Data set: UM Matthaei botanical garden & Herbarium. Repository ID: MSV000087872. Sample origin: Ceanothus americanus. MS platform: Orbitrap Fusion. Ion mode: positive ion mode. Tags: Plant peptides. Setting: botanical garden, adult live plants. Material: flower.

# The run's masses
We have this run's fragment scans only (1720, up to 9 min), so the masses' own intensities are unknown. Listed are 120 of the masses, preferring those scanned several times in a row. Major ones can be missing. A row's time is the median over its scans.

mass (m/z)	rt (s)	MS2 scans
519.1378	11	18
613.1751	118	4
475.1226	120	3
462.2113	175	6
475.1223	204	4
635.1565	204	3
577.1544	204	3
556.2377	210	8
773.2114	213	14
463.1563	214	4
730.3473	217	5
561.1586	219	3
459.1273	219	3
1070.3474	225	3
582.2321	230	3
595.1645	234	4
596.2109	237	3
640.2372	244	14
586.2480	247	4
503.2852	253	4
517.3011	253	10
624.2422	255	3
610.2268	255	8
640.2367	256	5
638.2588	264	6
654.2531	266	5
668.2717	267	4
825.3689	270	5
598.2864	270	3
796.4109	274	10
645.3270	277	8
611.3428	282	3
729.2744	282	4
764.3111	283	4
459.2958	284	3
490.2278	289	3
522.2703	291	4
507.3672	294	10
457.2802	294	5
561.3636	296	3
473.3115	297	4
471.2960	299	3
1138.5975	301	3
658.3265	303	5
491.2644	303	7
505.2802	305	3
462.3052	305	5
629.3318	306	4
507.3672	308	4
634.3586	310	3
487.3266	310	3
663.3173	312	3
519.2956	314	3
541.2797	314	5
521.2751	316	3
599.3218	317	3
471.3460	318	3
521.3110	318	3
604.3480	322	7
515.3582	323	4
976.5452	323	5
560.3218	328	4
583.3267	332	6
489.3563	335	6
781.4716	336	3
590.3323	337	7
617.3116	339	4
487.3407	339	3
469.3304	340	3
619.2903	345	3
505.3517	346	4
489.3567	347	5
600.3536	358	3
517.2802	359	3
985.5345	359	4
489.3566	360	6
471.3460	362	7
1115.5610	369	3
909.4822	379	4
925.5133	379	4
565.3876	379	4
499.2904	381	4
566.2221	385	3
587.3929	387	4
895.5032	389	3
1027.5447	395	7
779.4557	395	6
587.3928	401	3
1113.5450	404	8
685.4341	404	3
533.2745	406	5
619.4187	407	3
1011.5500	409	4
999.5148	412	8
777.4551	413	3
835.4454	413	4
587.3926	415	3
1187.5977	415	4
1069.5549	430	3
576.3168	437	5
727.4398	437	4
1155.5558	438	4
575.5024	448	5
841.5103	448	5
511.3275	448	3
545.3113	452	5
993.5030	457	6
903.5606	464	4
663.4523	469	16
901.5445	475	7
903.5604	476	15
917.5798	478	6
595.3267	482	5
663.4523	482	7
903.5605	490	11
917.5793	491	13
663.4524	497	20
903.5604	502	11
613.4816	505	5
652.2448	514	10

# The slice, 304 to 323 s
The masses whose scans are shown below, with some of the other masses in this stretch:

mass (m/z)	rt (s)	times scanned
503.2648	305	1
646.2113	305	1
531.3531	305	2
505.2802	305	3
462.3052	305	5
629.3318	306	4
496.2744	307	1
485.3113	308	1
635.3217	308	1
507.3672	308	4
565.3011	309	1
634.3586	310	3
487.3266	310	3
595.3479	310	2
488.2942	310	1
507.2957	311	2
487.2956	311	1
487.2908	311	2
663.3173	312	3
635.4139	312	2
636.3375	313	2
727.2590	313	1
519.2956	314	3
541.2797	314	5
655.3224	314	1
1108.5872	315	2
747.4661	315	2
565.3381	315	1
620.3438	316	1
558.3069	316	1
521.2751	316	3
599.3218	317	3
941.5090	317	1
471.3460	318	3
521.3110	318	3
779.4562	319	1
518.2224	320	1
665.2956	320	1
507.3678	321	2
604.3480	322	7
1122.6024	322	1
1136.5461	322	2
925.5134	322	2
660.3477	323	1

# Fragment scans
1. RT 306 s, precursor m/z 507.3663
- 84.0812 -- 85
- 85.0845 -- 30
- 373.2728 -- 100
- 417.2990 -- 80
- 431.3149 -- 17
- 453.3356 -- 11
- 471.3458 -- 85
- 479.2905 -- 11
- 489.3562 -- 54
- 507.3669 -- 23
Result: Mass differences fit H2O to 489.3562, 2 H2O to 471.3458, 3 H2O to 453.3356. Small ions: 84.0812 C5H10N+. Commonly read as 84.0812 (lysine or pipecolate immonium), though other structures fit. No confident formula. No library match.

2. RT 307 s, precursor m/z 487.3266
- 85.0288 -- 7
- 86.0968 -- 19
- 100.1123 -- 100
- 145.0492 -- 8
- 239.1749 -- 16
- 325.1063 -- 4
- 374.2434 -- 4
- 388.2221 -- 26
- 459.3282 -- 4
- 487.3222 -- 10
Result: Ion C27H43N4O4+, likely [M+H]+ of C27H42N4O4; structure open. (p = 0.96).
Peaks:
487.3222: C27H43N4O4+ precursor
388.2221: C21H30N3O4+ (loss of C6H13N)
239.1749: C13H23N2O2+
145.0492: C6H9O4+
100.1123: C6H14N+
86.0968: C5H12N+
85.0288: C4H5O2+

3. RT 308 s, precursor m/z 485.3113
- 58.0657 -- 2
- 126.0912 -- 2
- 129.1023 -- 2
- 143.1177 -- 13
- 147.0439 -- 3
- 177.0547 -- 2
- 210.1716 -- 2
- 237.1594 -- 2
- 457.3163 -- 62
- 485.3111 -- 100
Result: Ion C27H41N4O4+, likely [M+H]+ of C27H40N4O4; structure open. (p = 0.73).
Candidates for C27H40N4O4 [M+H]+, with the chance of each:
Ceanothine D, CCC(C)C1Oc2ccc(cc2)C=CNC(=O)C(CC(C)C)NC(=O)C1NC(=O)C1CCCN1C 37%
CC1CNC(C2CC2)C(=O)N(C)C(C)C(=O)NC(CC2CC2)C(=O)NCCCc2ccccc2O1 6%
CCCCCN1CC(=O)NC(Cc2ccccc2)C(=O)NC(C(C)CC)C(=O)N2CCCC2C1=O 4%
not listed 53%
Peaks:
485.3111: C27H41N4O4+ precursor
457.3163: C26H41N4O3+ (loss of CO)
147.0439: C9H7O2+
143.1177: C7H15N2O+

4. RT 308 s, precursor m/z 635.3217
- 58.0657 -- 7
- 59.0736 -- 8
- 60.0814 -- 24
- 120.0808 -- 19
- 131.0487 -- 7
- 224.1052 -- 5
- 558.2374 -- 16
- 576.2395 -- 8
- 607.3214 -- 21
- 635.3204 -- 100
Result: Small ions: 120.0808 C8H10N+, 60.0814 C3H10N+, 58.0657 C3H8N+. Commonly read as 120.0808 (phenylalanine immonium), though other structures fit. No confident formula. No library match.

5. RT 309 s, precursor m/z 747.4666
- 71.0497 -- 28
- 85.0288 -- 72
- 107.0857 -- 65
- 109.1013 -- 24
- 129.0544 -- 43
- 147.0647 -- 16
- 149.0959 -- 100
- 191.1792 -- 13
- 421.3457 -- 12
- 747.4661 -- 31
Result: Ion C42H67O11+, likely [M+H]+ of C42H66O11; structure open. (p = 0.79).
Peaks:
747.4661: C42H67O11+ precursor
421.3457: C30H45O+
191.1792: C14H23+
149.0959: C10H13O+
147.0647: C6H11O4+
129.0544: C6H9O3+
109.1013: C8H13+
107.0857: C8H11+
85.0288: C4H5O2+
71.0497: C4H7O+

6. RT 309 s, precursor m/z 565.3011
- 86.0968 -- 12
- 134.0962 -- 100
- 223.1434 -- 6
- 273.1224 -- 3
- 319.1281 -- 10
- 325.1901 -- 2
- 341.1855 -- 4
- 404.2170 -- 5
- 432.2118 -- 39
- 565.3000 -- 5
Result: Small ions: 134.0962 C9H12N+, 86.0968 C5H12N+. No confident formula. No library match.

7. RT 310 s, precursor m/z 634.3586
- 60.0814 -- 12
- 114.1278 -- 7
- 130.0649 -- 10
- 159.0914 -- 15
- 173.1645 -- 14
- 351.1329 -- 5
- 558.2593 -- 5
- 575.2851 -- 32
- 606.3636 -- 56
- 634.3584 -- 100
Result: Best ion formula, uncertain: C35H48N5O6+. (p = 0.85). Class: Carboxylic acids and derivatives.
Peaks:
634.3584: C35H48N5O6+ precursor
606.3636: C34H48N5O5+ (loss of CO)
575.2851: C32H39N4O6+ (loss of C3H9N)
351.1329: C20H19N2O4+
173.1645: C9H21N2O+
159.0914: C10H11N2+
130.0649: C9H8N+
114.1278: C7H16N+
60.0814: C3H10N+

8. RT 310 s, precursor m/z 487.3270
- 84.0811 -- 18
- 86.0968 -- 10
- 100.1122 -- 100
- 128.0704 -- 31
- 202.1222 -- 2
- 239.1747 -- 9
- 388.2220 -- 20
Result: Ion C27H43N4O4+, likely [M+H]+ of C27H42N4O4; structure open. (p = 0.95).
Peaks:
388.2220: C21H30N3O4+ (loss of C6H13N)
239.1747: C13H23N2O2+
128.0704: C6H10NO2+
100.1122: C6H14N+
86.0968: C5H12N+
84.0811: C5H10N+

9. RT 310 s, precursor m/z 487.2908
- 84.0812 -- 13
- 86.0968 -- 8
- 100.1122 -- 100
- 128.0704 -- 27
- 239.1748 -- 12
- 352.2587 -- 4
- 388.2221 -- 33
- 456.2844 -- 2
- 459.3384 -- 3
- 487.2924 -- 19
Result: Best ion formula, uncertain: C26H39N4O5+. (p = 0.51).
Peaks:
487.2924: C26H39N4O5+ precursor
388.2221: C21H30N3O4+ (loss of C5H9NO)
352.2587: C19H34N3O3+
239.1748: C13H23N2O2+
128.0704: C6H10NO2+
100.1122: C6H14N+
86.0968: C5H12N+
84.0812: C5H10N+

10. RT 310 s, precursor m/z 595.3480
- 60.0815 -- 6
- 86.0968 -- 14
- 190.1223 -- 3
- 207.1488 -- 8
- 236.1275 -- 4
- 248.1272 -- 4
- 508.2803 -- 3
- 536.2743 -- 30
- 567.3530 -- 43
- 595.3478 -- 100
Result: Best ion formula, uncertain: C33H47N4O6+. (p = 0.51).
Peaks:
595.3478: C33H47N4O6+ precursor
567.3530: C32H47N4O5+ (loss of CO)
536.2743: C30H38N3O6+ (loss of C3H9N)
508.2803: C29H38N3O5+ (loss of C4H9NO)
248.1272: C14H18NO3+
236.1275: C13H18NO3+
207.1488: C12H19N2O+
190.1223: C12H16NO+
86.0968: C5H12N+
60.0815: C3H10N+

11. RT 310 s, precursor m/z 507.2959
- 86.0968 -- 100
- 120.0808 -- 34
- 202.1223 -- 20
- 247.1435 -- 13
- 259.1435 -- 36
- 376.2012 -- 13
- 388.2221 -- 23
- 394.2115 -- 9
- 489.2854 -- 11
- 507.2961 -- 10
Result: Ion C29H39N4O4+, likely [M+H]+ of C29H38N4O4; structure open. (p = 0.98). Class: Carboxylic acids and derivatives.
Candidates, with the chance of each:
CCC(C)C1NC(=O)C(NC(=O)C(N)Cc2ccccc2)C(C(C)C)Oc2ccc(cc2)C=CNC1=O as [M+H]+ (in silico) 6%
CC(C)CC1NC(=O)C(NC(=O)C(N)Cc2ccccc2)C(C(C)C)Oc2ccc(cc2)C(O)CNC1=O as [M+H-H2O]+ 4%
not listed 90%
Peaks:
507.2961: C29H39N4O4+ precursor
489.2854: C29H37N4O3+ (loss of H2O)
394.2115: C23H28N3O3+
388.2221: C21H30N3O4+
376.2012: C23H26N3O2+
259.1435: C15H19N2O2+
247.1435: C14H19N2O2+
202.1223: C13H16NO+
120.0808: C8H10N+
86.0968: C5H12N+

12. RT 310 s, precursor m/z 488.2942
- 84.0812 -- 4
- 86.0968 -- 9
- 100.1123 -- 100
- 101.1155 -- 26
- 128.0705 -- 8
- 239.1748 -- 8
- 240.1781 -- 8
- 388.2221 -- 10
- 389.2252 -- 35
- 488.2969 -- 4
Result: Small ions: 128.0705 C6H10NO2+, 100.1123 C6H14N+, 86.0968 C5H12N+. No confident formula. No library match.

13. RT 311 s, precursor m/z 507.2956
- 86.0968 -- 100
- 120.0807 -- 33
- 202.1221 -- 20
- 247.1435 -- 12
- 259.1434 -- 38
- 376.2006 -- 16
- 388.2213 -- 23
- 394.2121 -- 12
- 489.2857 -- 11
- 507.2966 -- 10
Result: Ion C29H39N4O4+, likely [M+H]+ of C29H38N4O4; structure open. (p = 0.98). Class: Carboxylic acids and derivatives.
Candidates, with the chance of each:
CCC(C)C1NC(=O)C(NC(=O)C(N)Cc2ccccc2)C(C(C)C)Oc2ccc(cc2)C=CNC1=O as [M+H]+ (in silico) 6%
CC(C)CC1NC(=O)C(NC(=O)C(N)Cc2ccccc2)C(C(C)C)Oc2ccc(cc2)C(O)CNC1=O as [M+H-H2O]+ 4%
not listed 90%
Peaks:
507.2966: C29H39N4O4+ precursor
489.2857: C29H37N4O3+ (loss of H2O)
394.2121: C23H28N3O3+
388.2213: C21H30N3O4+
376.2006: C23H26N3O2+
259.1434: C15H19N2O2+
247.1435: C14H19N2O2+
202.1221: C13H16NO+
120.0807: C8H10N+
86.0968: C5H12N+

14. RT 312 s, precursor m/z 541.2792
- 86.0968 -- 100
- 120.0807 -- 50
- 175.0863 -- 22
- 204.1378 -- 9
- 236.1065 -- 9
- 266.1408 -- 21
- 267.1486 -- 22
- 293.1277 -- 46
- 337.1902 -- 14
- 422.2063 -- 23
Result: Ion C32H37N4O4+, likely [M+H]+ of C32H36N4O4; structure open. (p = 0.75).
Candidates for C32H36N4O4 [M+H]+, with the chance of each:
CCC(C)C1NC(=O)C(NC(=O)C(N)Cc2ccccc2)C(c2ccccc2)Oc2ccc(cc2)C=CNC1=O (in silico) 9%
CC(C)CC1NC(=O)C(NC(=O)C(N)Cc2ccccc2)C(c2ccccc2)Oc2ccc(cc2)C=CNC1=O (in silico) 3%
not listed 88%
Peaks:
422.2063: C24H28N3O4+
337.1902: C21H25N2O2+
293.1277: C18H17N2O2+
267.1486: C17H19N2O+
266.1408: C17H18N2O+•
236.1065: C16H14NO+
204.1378: C13H18NO+
175.0863: C10H11N2O+
120.0807: C8H10N+
86.0968: C5H12N+

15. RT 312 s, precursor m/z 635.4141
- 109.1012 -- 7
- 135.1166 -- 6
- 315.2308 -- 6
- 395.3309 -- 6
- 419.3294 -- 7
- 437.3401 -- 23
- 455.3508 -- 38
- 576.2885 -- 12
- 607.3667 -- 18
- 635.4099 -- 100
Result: Mass differences fit C6H12O6 to 455.3508. Small ions: 135.1166 C10H15+, 109.1012 C8H13+. No confident formula. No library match.

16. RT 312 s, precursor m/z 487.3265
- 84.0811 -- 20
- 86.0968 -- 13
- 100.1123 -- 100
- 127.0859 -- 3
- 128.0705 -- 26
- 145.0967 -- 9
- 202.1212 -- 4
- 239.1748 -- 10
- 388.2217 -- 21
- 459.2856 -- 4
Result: Ion C27H43N4O4+, likely [M+H]+ of C27H42N4O4; structure open. (p = 0.96).
Peaks:
388.2217: C21H30N3O4+ (loss of C6H13N)
239.1748: C13H23N2O2+
145.0967: C6H13N2O2+
128.0705: C6H10NO2+
100.1123: C6H14N+
86.0968: C5H12N+
84.0811: C5H10N+

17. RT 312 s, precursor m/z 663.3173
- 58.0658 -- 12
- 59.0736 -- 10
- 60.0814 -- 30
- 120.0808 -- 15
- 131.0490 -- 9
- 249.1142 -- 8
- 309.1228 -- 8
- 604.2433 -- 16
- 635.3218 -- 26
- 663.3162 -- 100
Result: Best ion formula, uncertain: C39H43N4O6+. (p = 0.70).
Candidates for C39H42N4O6 [M+H]+, with the chance of each:
C[N+](C)(C)C(Cc1ccccc1)C(=O)NC1C(O)=NC(Cc2ccccc2)C(O)=NC(C(=O)[O-])Cc2ccc(cc2)OC1c1ccccc1 (in silico) 15%
not listed 85%
Peaks:
663.3162: C39H43N4O6+ precursor
635.3218: C38H43N4O5+ (loss of CO)
604.2433: C36H34N3O6+ (loss of C3H9N)
309.1228: C18H17N2O3+
249.1142: C15H13N4+
131.0490: C9H7O+
120.0808: C8H10N+
60.0814: C3H10N+
58.0658: C3H8N+

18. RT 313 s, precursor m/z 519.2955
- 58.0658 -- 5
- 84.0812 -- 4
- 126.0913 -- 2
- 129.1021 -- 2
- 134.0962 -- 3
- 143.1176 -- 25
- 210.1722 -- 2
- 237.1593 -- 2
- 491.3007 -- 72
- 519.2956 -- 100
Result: Ion formula C29H43O8+; adduct and structure open. This scan alone may not settle the call. (p = 0.98).
Peaks:
519.2956: C29H43O8+ precursor
491.3007: C28H43O7+ (loss of CO)

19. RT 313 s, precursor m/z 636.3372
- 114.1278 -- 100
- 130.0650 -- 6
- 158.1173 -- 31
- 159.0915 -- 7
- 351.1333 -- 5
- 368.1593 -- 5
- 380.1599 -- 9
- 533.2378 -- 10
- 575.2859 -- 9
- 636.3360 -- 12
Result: Best ion formula, uncertain: C34H46N5O7+. (p = 0.53).
Peaks:
636.3360: C34H46N5O7+ precursor
575.2859: C32H39N4O6+ (loss of C2H7NO)
533.2378: C29H33N4O6+
380.1599: C21H22N3O4+
368.1593: C20H22N3O4+
351.1333: C20H19N2O4+
159.0915: C10H11N2+
158.1173: C8H16NO2+
130.0650: C9H8N+
114.1278: C7H16N+

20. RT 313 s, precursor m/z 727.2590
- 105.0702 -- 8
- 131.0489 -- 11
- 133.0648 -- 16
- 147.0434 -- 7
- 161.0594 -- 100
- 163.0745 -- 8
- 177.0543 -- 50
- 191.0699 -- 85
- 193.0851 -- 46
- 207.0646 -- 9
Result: Ion formula C37H43O15+; adduct and structure open. (p = 0.96).
Peaks:
207.0646: C11H11O4+
193.0851: C11H13O3+
191.0699: C11H11O3+
177.0543: C10H9O3+
163.0745: C10H11O2+
161.0594: C10H9O2+
147.0434: C9H7O2+
133.0648: C9H9O+
131.0489: C9H7O+
105.0702: C8H9+

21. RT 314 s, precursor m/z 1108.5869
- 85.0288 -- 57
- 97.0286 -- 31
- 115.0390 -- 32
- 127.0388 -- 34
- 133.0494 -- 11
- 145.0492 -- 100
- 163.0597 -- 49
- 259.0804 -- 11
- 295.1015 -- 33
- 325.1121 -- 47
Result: [M+NH4]+ of C53H86O23; a weak lead is CC1(C)CCC2(C(=O)OC3OC(COC4OC(CO)C(O)C(O)C4O)C(O)C(O)C3O)CCC3(C)C(=CCC4C5(C)CCC(OC6OC(CO)C(O)C(OC7OCC(O)C(O)C7O)C6O)C(C)(CO)C5CCC43C)C2C1 or something close to it. (p = 0.51). Class: Prenol lipids.
Peaks:
325.1121: C12H21O10+
295.1015: C11H19O9+
259.0804: C11H15O7+
163.0597: C6H11O5+
145.0492: C6H9O4+
133.0494: C5H9O4+
127.0388: C6H7O3+
115.0390: C5H7O3+
97.0286: C5H5O2+
85.0288: C4H5O2+

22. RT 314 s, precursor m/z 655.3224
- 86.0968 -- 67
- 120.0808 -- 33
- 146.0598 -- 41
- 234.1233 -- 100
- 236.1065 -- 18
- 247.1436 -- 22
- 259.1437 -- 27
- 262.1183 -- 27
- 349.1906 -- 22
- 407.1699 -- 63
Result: Small ions: 120.0808 C8H10N+, 86.0968 C5H12N+. Commonly read as 120.0808 (phenylalanine immonium), 86.0968 (leucine or isoleucine immonium), though other structures fit. No confident formula. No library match.

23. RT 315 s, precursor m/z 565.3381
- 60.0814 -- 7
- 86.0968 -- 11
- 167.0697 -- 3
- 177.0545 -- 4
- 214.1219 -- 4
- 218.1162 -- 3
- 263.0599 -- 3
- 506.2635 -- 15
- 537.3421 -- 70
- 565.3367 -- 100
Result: Mass differences fit CO to 537.3421, C3H9N to 506.2635. Small ions: 86.0968 C5H12N+, 60.0814 C3H10N+. Commonly read as 86.0968 (leucine or isoleucine immonium), though other structures fit. No confident formula. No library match.

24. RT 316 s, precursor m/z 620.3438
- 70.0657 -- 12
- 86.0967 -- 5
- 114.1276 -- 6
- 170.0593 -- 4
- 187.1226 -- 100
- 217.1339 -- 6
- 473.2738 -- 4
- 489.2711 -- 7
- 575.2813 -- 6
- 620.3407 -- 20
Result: Best ion formula, uncertain: C33H50NO10+. This scan alone may not settle the call. Some main peaks are unassigned, so the spectrum may be mixed.

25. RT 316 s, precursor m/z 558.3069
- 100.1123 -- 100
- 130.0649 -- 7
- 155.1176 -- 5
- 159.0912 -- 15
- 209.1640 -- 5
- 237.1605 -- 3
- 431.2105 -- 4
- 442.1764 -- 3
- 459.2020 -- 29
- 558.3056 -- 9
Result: Ion C32H40N5O4+, likely [M+H]+ of C32H39N5O4; structure open. (p = 0.95). Class: Carboxylic acids and derivatives.
Peaks:
558.3056: C32H40N5O4+ precursor
459.2020: C26H27N4O4+ (loss of C6H13N)
209.1640: C12H21N2O+
159.0912: C10H11N2+
155.1176: C8H15N2O+
130.0649: C9H8N+
100.1123: C6H14N+

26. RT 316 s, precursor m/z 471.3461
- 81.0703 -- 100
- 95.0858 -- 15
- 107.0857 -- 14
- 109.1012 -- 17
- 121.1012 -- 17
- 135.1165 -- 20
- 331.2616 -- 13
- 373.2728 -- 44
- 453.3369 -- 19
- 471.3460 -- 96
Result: Ion formula C30H47O4+; adduct and structure open. (p = 1.00).
Peaks:
471.3460: C30H47O4+ precursor
453.3369: C30H45O3+ (loss of H2O)
373.2728: C24H37O3+ (loss of C6H10O)
331.2616: C22H35O2+
135.1165: C10H15+
121.1012: C9H13+
109.1012: C8H13+
107.0857: C8H11+
95.0858: C7H11+
81.0703: C6H9+

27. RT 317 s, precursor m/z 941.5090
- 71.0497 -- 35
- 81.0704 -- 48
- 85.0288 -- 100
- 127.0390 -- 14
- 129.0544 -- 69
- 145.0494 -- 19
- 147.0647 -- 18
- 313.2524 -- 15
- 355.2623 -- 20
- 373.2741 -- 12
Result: Ion C48H77O18+, likely [M+H]+ of C48H76O18; structure open. (p = 0.97).
Peaks:
373.2741: C24H37O3+
355.2623: C24H35O2+
313.2524: C22H33O+
147.0647: C6H11O4+
145.0494: C6H9O4+
129.0544: C6H9O3+
127.0390: C6H7O3+
85.0288: C4H5O2+
81.0704: C6H9+
71.0497: C4H7O+

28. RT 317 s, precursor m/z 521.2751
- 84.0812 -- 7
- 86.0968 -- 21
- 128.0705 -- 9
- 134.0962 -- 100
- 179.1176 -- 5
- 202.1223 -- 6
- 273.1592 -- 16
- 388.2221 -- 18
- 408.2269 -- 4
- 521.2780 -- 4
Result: Ion formula C29H37N4O5+; adduct and structure open. (p = 0.94). Class: Carboxylic acids and derivatives.
Peaks:
521.2780: C29H37N4O5+ precursor
408.2269: C24H30N3O3+
388.2221: C21H30N3O4+
273.1592: C16H21N2O2+
202.1223: C13H16NO+
179.1176: C10H15N2O+
134.0962: C9H12N+
128.0705: C6H10NO2+
86.0968: C5H12N+
84.0812: C5H10N+

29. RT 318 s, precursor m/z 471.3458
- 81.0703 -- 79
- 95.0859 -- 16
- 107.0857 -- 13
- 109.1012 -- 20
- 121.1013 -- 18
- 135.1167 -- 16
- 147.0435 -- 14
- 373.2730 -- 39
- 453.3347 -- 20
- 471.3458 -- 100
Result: Ion formula C30H47O4+; adduct and structure open. (p = 1.00).
Peaks:
471.3458: C30H47O4+ precursor
453.3347: C30H45O3+ (loss of H2O)
373.2730: C24H37O3+ (loss of C6H10O)
147.0435: C9H7O2+
135.1167: C10H15+
121.1013: C9H13+
109.1012: C8H13+
107.0857: C8H11+
95.0859: C7H11+
81.0703: C6H9+

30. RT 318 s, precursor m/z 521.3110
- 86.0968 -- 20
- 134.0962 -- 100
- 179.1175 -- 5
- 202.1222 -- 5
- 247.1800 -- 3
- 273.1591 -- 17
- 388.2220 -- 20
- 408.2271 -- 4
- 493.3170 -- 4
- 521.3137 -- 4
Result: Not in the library, but it fragments like cyFLLY-dc (CC(C)CC1NC(=O)C(NC(=O)C(N)Cc2ccccc2)C(C(C)C)Oc2ccc(cc2)C=CNC1=O) offset by +14.0157 = +CH2. 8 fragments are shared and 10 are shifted. Ion C30H41N4O4+, neutral C30H40N4O4. Most simply one more CH2 (methylated form or homolog), position undetermined. The link is tentative.
Peaks:
521.3137: C30H41N4O4+ precursor
493.3170: C29H41N4O3+ (loss of CO)
408.2271: C24H30N3O3+
388.2220: C21H30N3O4+
273.1591: C16H21N2O2+
247.1800: C15H23N2O+
202.1222: C13H16NO+
179.1175: C10H15N2O+
134.0962: C9H12N+
86.0968: C5H12N+

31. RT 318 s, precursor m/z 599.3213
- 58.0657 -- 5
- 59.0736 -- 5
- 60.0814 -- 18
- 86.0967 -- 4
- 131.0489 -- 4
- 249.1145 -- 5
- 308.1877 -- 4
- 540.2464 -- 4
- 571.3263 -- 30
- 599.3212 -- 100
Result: Mass differences fit CO to 571.3263, C3H9N to 540.2464. Small ions: 86.0967 C5H12N+, 60.0814 C3H10N+, 58.0657 C3H8N+. No confident formula. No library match.

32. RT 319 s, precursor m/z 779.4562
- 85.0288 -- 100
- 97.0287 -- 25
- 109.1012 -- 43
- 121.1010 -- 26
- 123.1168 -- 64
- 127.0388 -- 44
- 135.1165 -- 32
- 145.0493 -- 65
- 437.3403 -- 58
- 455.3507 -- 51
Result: Ion formula C42H67O13+; adduct and structure open. (p = 0.97).
Peaks:
455.3507: C30H47O3+
437.3403: C30H45O2+
145.0493: C6H9O4+
135.1165: C10H15+
127.0388: C6H7O3+
123.1168: C9H15+
121.1010: C9H13+
109.1012: C8H13+
97.0287: C5H5O2+
85.0288: C4H5O2+

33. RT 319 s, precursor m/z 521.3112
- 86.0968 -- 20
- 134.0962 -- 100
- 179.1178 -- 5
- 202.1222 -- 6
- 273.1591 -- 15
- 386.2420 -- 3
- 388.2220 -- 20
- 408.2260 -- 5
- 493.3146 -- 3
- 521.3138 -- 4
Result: Level 3: related to the [M+H]+ ion of cyFLLY-dc, CC(C)CC1NC(=O)C(NC(=O)C(N)Cc2ccccc2)C(C(C)C)Oc2ccc(cc2)C=CNC1=O, with +CH2 (+14.0157 Da). (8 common, 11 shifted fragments) Ion C30H41N4O4+, neutral C30H40N4O4. Reads as one more CH2 (methylated form or homolog). The link is tentative.
Peaks:
521.3138: C30H41N4O4+ precursor
493.3146: C29H41N4O3+ (loss of CO)
408.2260: C24H30N3O3+
388.2220: C21H30N3O4+
386.2420: C22H32N3O3+
273.1591: C16H21N2O2+
202.1222: C13H16NO+
179.1178: C10H15N2O+
134.0962: C9H12N+
86.0968: C5H12N+

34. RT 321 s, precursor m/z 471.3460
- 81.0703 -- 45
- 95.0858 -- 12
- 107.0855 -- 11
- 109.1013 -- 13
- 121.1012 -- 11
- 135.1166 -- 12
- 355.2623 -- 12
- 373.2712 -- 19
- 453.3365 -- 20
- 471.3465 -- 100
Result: Ion formula C30H47O4+; adduct and structure open. (p = 1.00).
Peaks:
471.3465: C30H47O4+ precursor
453.3365: C30H45O3+ (loss of H2O)
355.2623: C24H35O2+
135.1166: C10H15+
121.1012: C9H13+
109.1013: C8H13+
107.0855: C8H11+
95.0858: C7H11+
81.0703: C6H9+

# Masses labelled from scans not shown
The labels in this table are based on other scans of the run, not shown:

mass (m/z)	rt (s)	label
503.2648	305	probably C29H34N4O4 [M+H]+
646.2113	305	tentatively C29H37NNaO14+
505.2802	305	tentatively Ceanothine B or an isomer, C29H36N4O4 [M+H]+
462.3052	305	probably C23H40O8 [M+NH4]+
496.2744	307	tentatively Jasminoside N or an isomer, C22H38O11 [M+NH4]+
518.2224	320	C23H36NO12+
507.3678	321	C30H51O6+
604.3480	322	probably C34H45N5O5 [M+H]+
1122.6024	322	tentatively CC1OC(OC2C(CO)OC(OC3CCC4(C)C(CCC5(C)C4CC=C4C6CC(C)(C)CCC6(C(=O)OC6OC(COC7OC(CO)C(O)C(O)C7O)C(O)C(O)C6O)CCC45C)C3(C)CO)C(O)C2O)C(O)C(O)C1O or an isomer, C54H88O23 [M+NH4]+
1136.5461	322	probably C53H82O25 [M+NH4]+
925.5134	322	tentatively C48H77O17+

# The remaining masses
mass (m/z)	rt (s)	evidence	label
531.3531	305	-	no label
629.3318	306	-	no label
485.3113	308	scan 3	probably C27H40N4O4 [M+H]+
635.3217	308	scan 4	no label
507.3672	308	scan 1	no label
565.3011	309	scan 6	no label
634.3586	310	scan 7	tentatively C35H48N5O6+
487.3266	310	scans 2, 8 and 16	probably C27H42N4O4 [M+H]+
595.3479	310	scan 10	tentatively C33H47N4O6+
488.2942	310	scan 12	no label
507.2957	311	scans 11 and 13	probably C29H38N4O4 [M+H]+
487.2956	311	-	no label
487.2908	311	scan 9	tentatively C26H39N4O5+
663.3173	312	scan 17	tentatively C39H43N4O6+
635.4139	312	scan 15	no label
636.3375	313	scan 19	tentatively C34H46N5O7+
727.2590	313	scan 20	C37H43O15+
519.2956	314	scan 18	probably C29H43O8+
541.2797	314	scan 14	probably C32H36N4O4 [M+H]+
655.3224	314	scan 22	no label
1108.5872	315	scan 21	tentatively CC1(C)CCC2(C(=O)OC3OC(COC4OC(CO)C(O)C(O)C4O)C(O)C(O)C3O)CCC3(C)C(=CCC4C5(C)CCC(OC6OC(CO)C(O)C(OC7OCC(O)C(O)C7O)C6O)C(C)(CO)C5CCC43C)C2C1 or an isomer, C53H86O23 [M+NH4]+
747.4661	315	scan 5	probably C42H66O11 [M+H]+
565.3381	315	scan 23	no label
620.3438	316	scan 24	tentatively C33H50NO10+ (the spectrum may be mixed)
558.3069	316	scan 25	probably C32H39N5O4 [M+H]+
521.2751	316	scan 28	C29H37N4O5+
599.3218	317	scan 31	no label
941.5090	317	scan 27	probably C48H76O18 [M+H]+
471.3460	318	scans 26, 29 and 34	C30H47O4+
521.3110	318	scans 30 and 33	probably C30H40N4O4 [M+H]+
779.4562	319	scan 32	C42H67O13+
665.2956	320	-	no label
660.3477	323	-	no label